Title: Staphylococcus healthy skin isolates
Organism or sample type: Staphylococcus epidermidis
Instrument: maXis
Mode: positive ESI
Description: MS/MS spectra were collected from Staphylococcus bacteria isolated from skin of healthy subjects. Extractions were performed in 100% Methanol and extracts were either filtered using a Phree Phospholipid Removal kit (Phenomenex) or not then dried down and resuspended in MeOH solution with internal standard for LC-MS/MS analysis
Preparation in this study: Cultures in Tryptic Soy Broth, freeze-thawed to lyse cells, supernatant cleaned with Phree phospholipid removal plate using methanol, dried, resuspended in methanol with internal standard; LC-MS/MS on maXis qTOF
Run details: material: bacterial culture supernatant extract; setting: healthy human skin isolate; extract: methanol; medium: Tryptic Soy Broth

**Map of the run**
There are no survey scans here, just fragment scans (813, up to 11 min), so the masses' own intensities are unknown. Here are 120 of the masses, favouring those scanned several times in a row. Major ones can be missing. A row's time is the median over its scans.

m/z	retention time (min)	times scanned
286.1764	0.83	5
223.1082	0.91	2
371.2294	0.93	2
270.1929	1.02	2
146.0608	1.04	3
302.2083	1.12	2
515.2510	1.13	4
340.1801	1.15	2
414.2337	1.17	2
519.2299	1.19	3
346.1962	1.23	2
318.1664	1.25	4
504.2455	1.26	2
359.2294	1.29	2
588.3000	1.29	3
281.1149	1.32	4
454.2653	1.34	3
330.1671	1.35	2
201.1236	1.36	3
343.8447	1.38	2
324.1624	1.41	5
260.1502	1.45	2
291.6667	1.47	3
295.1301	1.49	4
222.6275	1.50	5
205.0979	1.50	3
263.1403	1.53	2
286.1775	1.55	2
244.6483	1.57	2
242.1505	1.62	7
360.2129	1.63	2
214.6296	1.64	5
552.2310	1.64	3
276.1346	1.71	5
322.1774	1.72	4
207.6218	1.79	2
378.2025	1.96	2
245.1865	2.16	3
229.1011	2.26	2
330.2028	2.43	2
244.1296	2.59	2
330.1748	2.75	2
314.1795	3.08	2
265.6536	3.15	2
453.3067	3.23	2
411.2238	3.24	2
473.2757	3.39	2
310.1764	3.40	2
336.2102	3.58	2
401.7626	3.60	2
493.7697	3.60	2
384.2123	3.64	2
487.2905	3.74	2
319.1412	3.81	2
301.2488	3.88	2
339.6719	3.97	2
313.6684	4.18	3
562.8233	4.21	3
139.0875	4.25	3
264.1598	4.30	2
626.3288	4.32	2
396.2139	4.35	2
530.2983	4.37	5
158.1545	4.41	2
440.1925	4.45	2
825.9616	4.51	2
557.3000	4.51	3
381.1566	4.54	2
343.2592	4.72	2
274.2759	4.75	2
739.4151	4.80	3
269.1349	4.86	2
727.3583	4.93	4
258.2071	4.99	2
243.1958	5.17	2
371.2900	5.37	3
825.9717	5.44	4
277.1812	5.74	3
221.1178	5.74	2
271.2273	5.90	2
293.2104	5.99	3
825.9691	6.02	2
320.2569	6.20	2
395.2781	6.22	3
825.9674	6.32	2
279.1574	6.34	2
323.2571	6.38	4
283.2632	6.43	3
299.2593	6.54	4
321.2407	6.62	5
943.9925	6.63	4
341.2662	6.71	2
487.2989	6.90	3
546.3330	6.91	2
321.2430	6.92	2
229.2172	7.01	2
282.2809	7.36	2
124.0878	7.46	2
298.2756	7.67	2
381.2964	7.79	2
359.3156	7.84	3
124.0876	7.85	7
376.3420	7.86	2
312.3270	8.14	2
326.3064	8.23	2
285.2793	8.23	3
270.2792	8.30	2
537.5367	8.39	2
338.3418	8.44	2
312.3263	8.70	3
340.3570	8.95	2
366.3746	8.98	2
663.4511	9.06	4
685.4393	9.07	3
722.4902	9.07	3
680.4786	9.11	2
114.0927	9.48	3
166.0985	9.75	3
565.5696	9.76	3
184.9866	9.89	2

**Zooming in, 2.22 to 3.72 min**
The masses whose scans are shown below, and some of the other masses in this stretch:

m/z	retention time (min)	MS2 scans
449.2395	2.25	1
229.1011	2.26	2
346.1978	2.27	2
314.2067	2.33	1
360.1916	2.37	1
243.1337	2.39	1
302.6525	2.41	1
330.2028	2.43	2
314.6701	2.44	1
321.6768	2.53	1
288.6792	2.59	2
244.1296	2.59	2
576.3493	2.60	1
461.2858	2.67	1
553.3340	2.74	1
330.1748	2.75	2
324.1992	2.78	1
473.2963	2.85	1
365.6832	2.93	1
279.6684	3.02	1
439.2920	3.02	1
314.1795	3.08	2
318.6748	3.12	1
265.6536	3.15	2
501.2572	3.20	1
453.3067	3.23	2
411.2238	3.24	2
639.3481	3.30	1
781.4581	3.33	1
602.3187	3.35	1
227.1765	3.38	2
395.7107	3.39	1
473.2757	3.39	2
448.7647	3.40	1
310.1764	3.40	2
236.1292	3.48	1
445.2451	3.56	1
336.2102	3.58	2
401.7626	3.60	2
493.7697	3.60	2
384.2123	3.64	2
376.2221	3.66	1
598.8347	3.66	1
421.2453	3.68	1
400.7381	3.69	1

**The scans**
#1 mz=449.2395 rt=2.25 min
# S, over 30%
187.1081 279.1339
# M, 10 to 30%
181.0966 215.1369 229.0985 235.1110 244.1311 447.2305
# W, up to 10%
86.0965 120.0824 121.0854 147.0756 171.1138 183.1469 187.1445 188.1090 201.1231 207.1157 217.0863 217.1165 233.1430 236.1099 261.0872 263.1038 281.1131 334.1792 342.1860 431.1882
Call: C22H33N4O6+; most likely C22H32N4O6 as [M+H]+. No structure assigned. Estimated probability 0.93.
Peak formulas, by exact mass: 86.0965 C5H12N+ | 120.0824 C8H10N+ | 121.0854 C5H13O3+ | 147.0756 C5H11N2O3+ | 171.1138 C8H15N2O2+ | 181.0966 C9H13N2O2+ | 183.1469 C10H19N2O+ | 187.1081 C8H15N2O3+ | 187.1445 C9H19N2O2+ | 201.1231 C9H17N2O3+ | 207.1157 C16H15+ | 215.1369 C10H19N2O3+ | 217.0863 C13H13O3+ | 217.1165 C9H17N2O4+ | 235.1110 C17H15O+ | 236.1099 C9H18NO6+ | 261.0872 C13H13N2O4+ | 263.1038 C13H15N2O4+ | 279.1339 C14H19N2O4+ | 281.1131 C13H17N2O5+

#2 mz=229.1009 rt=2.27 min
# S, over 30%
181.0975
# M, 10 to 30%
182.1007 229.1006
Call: C10H17N2O2S+; most likely C10H16N2O2S as [M+H]+. No structure assigned. Estimated probability 0.98.
Possible structures for C10H16N2O2S [M+H]+ (probability): cyclo(methionylpropyl), CSCCC1NC(=O)C2CCCN2C1=O (0.35) | CSCCc1ncc(C(C)C)n(O)c1=O (0.03) | not listed (0.62)
Peak formulas, by exact mass: 181.0975 C9H13N2O2+ (CH4S lost) | 229.1006 C10H17N2O2S+ precursor

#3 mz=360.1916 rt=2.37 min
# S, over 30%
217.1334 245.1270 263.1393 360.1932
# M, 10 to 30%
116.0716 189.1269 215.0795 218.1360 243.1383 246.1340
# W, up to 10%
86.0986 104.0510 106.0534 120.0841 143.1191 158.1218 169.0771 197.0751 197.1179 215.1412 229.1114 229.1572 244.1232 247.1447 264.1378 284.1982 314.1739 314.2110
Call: C19H26N3O4+; most likely C19H25N3O4 as [M+H]+. No structure assigned. Estimated probability 0.94.
Possible structures for C19H25N3O4 [M+H]+ (probability): Pro-Phe-Pro, O=C(NC(Cc1ccccc1)C(=O)N1CCCC1C(=O)O)C1CCCN1 (0.53) | Phe-Pro-Pro, NC(Cc1ccccc1)C(=O)N1CCCC1C(=O)N1CCCC1C(=O)O (0.10) | not listed (0.37)
Peak formulas, by exact mass: 104.0510 C7H6N+ | 116.0716 C5H10NO2+ | 143.1191 C7H15N2O+ | 169.0771 C11H9N2+ | 189.1269 C13H17O+ | 215.0795 C12H11N2O2+ | 217.1334 C13H17N2O+ | 229.1572 C16H21O+ | 243.1383 C16H19O2+ | 245.1270 C14H17N2O2+ | 247.1447 C14H19N2O2+ | 263.1393 C14H19N2O3+ (C5H7NO lost) | 360.1932 C19H26N3O4+ precursor

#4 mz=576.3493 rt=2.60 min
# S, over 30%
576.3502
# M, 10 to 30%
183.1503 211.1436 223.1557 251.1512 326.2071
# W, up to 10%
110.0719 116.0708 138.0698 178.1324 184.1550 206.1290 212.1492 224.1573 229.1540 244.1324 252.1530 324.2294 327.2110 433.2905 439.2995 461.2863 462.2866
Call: C28H46N7O6+; most likely C28H45N7O6 as [M+H]+. No structure assigned. Estimated probability 1.00.
Possible structures for C28H45N7O6 [M+H]+ (probability): CC(C)CC(NC(=O)C1CCCN1C(=O)C(CC(C)C)NC(=O)C(N)Cc1cnc[nH]1)C(=O)N1CCCC1C(=O)O (0.13) | CCC(C)C(NC(=O)C1CCCN1C(=O)C(NC(=O)C(N)Cc1cnc[nH]1)C(C)CC)C(=O)N1CCCC1C(=O)O (in silico) (0.04) | CCC(C)C(NC(=O)C(N)Cc1cnc[nH]1)C(=O)N1CCCC1C(=O)NC(CC(C)C)C(=O)N1CCCC1C(=O)O (in silico) (0.03) | not listed (0.80)
Peak formulas, by exact mass: 110.0719 C5H8N3+ | 116.0708 C5H10NO2+ | 178.1324 C10H16N3+ | 183.1503 C10H19N2O+ | 206.1290 C11H16N3O+ | 211.1436 C11H19N2O2+ | 229.1540 C11H21N2O3+ | 576.3502 C28H46N7O6+ precursor

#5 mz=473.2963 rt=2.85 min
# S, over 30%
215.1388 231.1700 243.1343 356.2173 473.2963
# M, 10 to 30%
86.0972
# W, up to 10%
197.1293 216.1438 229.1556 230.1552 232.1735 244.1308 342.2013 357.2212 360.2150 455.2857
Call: C22H41N4O7+; most likely C22H40N4O7 as [M+H]+. No structure assigned. Estimated probability 0.97.
Peak formulas, by exact mass: 86.0972 C5H12N+ | 197.1293 C10H17N2O2+ | 215.1388 C10H19N2O3+ | 231.1700 C11H23N2O3+ | 243.1343 C11H19N2O4+ | 342.2013 C16H28N3O5+ | 356.2173 C17H30N3O5+ | 455.2857 C22H39N4O6+ (H2O lost) | 473.2963 C22H41N4O7+ precursor

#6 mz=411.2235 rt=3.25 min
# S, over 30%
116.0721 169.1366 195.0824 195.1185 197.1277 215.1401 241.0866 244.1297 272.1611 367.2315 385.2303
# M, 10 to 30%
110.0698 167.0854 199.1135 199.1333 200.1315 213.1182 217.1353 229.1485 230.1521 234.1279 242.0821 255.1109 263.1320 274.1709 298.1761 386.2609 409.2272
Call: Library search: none. No confident formula. Mass differences fit CO2 to 367.2315. Low-mass fragments fit 116.0721 C5H10NO2+.

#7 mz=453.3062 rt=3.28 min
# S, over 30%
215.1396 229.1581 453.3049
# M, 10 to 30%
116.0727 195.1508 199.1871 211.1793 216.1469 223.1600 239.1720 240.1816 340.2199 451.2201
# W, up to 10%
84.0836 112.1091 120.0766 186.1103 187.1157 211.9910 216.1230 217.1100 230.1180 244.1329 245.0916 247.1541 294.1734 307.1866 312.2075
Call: Best ion formula, uncertain: C23H41N4O5+. A better scan would help confirm this. Estimated probability 0.76.
Peak formulas, by exact mass: 120.0766 C3H10N3O2+ | 195.1508 C11H19N2O+ | 211.1793 C12H23N2O+ | 215.1396 C10H19N2O3+ | 216.1230 C10H18NO4+ | 229.1581 C16H21O+ | 230.1180 C14H16NO2+ | 239.1720 C8H23N4O4+ | 244.1329 C15H18NO2+ | 245.0916 C13H13N2O3+ | 307.1866 C18H27O4+ | 340.2199 C17H30N3O4+ | 453.3049 C23H41N4O5+ precursor

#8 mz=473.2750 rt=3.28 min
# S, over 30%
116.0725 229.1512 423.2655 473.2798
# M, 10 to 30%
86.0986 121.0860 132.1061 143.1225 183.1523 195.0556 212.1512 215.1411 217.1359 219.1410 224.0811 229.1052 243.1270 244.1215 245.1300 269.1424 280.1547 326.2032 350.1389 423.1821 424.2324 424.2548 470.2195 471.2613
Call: Ion formula C25H37N4O5+; adduct and structure open. A better scan would help confirm this.

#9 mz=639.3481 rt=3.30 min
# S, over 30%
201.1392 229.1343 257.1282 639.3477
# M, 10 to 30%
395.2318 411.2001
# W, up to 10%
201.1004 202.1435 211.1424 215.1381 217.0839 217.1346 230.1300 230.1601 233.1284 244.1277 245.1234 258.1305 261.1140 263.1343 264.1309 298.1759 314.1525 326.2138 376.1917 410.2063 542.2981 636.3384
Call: C33H47N6O7+; most likely C33H46N6O7 as [M+H]+. No structure assigned. Estimated probability 0.76.
Peak formulas, by exact mass: 201.1392 C13H17N2+ | 215.1381 C10H19N2O3+ | 217.1346 C13H17N2O+ | 229.1343 C14H17N2O+ | 230.1300 C13H16N3O+ | 230.1601 C9H20N5O2+ | 233.1284 C13H17N2O2+ | 245.1234 C9H17N4O4+ | 257.1282 C15H17N2O2+ | 263.1343 C9H19N4O5+ | 298.1759 C14H24N3O4+ | 376.1917 C24H26NO3+ | 542.2981 C28H40N5O6+ (C5H7NO lost) | 639.3477 C33H47N6O7+ precursor

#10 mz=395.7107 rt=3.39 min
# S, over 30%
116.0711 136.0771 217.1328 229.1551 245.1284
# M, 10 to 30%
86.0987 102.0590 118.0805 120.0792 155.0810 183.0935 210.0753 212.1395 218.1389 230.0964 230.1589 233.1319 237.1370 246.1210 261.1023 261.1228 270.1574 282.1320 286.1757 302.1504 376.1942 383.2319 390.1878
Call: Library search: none. No confident formula. Low-mass fragments fit 116.0711 C5H10NO2+.

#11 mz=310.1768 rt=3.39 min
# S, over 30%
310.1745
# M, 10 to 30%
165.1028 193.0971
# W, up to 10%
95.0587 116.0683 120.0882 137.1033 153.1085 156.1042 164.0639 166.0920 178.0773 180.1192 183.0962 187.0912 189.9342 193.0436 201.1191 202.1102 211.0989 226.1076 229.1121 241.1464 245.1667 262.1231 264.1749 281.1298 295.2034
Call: C15H24N3O4+; most likely C15H23N3O4 as [M+H]+. No structure assigned. A better scan would help confirm this. Estimated probability 0.80.
Peak formulas, by exact mass: 95.0587 C5H7N2+ | 165.1028 C9H13N2O+ | 193.0971 C10H13N2O2+ | 226.1076 C11H16NO4+ (C4H8N2 lost) | 310.1745 C15H24N3O4+ precursor

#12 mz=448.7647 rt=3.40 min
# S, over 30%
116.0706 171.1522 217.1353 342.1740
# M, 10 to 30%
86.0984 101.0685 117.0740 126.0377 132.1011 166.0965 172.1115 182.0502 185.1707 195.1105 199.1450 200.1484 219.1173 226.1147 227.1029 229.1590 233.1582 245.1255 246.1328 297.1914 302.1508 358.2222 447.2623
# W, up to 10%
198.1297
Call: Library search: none. No confident formula. Low-mass fragments fit 116.0706 C5H10NO2+.

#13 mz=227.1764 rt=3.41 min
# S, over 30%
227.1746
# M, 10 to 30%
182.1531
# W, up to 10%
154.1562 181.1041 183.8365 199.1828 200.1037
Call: Ion formula C12H23N2O2+; adduct and structure open. A better scan would help confirm this.

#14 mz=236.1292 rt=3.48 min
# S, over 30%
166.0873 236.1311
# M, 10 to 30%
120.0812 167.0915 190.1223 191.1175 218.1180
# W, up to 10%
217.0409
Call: Best ion formula, uncertain: C13H18NO3+. Estimated probability 0.81. Likely class: Carboxylic acids and derivatives.
Possible structures for C13H17NO3 [M+H]+ (probability): 2-(2-methylpropanoylamino)-3-phenylpropanoic acid, CC(C)C(=O)NC(Cc1ccccc1)C(=O)O (0.29) | Phe-C4:0, CCCC(=O)NC(Cc1ccccc1)C(=O)O (0.16) | not listed (0.55)
Peak formulas, by exact mass: 120.0812 C8H10N+ | 166.0873 C9H12NO2+ (C4H6O lost) | 190.1223 C12H16NO+ (CH2O2 lost) | 218.1180 C13H16NO2+ (H2O lost)

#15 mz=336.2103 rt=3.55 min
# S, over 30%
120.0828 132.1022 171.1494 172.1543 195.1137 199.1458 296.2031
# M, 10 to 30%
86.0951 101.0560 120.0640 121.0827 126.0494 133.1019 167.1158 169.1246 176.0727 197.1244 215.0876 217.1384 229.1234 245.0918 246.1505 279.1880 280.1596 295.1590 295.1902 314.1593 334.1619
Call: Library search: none. No confident formula. Low-mass fragments fit 120.0640 C4H10NO3+, 86.0951 C5H12N+.

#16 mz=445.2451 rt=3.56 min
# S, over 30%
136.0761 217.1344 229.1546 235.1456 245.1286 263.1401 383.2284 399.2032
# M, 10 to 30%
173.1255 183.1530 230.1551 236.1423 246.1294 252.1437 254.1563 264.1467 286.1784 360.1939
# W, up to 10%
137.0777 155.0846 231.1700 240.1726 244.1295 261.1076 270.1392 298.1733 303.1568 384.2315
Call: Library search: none. Formula candidates: C28H33N2O3+, score 0.09. Mass differences fit C2H6O to 399.2032.

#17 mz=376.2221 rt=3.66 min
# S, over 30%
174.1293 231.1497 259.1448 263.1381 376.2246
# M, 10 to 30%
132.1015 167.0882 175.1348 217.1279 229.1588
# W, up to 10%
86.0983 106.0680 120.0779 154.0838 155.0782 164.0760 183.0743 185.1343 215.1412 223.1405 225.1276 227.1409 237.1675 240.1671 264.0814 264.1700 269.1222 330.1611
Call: Best ion formula, uncertain: C20H30N3O4+. A better scan would help confirm this. Estimated probability 0.86.
Peak formulas, by exact mass: 132.1015 C6H14NO2+ | 154.0838 C3H12N3O4+ | 174.1293 C12H16N+ | 183.0743 C8H11N2O3+ | 185.1343 C14H17+ | 225.1276 C16H17O+ | 229.1588 C16H21O+ | 231.1497 C14H19N2O+ | 259.1448 C15H19N2O2+ | 263.1381 C14H19N2O3+ | 264.1700 C14H22N3O2+ | 376.2246 C20H30N3O4+ precursor

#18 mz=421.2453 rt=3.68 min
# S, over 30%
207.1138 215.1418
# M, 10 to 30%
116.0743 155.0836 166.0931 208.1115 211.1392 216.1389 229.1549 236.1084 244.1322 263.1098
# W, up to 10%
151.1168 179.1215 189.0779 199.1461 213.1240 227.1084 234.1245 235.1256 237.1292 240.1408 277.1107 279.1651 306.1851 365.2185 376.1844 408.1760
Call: C21H33N4O5+; most likely C21H32N4O5 as [M+H]+. No structure assigned. Estimated probability 0.74. Likely class: Carboxylic acids and derivatives. A better scan would help confirm this.
Peak formulas, by exact mass: 155.0836 C12H11+ | 189.0779 C9H9N4O+ | 207.1138 C11H15N2O2+ | 208.1115 C15H14N+ | 211.1392 C6H19N4O4+ | 213.1240 C10H17N2O3+ | 215.1418 C15H19O+ | 216.1389 C14H18NO+ | 227.1084 C15H15O2+ | 229.1549 C11H21N2O3+ | 234.1245 C12H16N3O2+ | 240.1408 C16H18NO+ | 244.1322 C15H18NO2+ | 279.1651 C10H23N4O5+ | 365.2185 C18H29N4O4+ (C3H4O lost) | 376.1844 C19H26N3O5+ (C2H7N lost)

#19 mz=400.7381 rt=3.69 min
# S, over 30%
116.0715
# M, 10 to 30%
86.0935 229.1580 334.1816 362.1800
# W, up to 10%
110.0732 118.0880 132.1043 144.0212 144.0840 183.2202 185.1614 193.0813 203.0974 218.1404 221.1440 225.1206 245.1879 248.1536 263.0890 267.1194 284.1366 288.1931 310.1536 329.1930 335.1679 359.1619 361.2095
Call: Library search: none. No confident formula. Low-mass fragments fit 118.0880 C5H12NO2+, 116.0715 C5H10NO2+.

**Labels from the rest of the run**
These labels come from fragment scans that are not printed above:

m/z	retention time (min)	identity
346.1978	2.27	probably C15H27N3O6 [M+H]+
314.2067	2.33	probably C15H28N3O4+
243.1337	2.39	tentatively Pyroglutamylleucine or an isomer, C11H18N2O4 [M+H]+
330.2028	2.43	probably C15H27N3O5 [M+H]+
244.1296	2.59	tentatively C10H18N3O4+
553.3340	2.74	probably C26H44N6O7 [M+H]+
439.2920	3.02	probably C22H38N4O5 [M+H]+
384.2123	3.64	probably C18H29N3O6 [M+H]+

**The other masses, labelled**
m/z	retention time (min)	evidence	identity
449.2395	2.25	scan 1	probably C22H32N4O6 [M+H]+
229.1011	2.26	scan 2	probably C10H16N2O2S [M+H]+
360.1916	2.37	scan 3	probably C19H25N3O4 [M+H]+
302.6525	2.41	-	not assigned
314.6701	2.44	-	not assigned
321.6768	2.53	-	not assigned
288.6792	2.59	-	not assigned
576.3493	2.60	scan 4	probably C28H45N7O6 [M+H]+
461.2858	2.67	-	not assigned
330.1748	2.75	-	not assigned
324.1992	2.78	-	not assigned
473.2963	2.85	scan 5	probably C22H40N4O7 [M+H]+
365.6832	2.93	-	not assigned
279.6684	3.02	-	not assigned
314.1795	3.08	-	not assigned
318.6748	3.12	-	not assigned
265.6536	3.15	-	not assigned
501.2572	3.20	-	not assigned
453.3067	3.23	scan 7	tentatively C23H41N4O5+
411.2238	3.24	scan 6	not assigned
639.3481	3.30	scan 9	probably C33H46N6O7 [M+H]+
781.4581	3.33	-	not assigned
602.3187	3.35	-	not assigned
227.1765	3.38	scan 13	probably C12H23N2O2+
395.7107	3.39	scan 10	not assigned
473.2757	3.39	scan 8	probably C25H37N4O5+
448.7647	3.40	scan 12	not assigned
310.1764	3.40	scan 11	probably C15H23N3O4 [M+H]+
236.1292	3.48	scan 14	tentatively C13H18NO3+
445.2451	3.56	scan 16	not assigned
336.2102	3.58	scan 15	not assigned
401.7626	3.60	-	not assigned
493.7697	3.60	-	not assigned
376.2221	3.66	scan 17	tentatively C20H30N3O4+
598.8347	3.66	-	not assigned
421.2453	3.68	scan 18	probably C21H32N4O5 [M+H]+
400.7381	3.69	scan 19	not assigned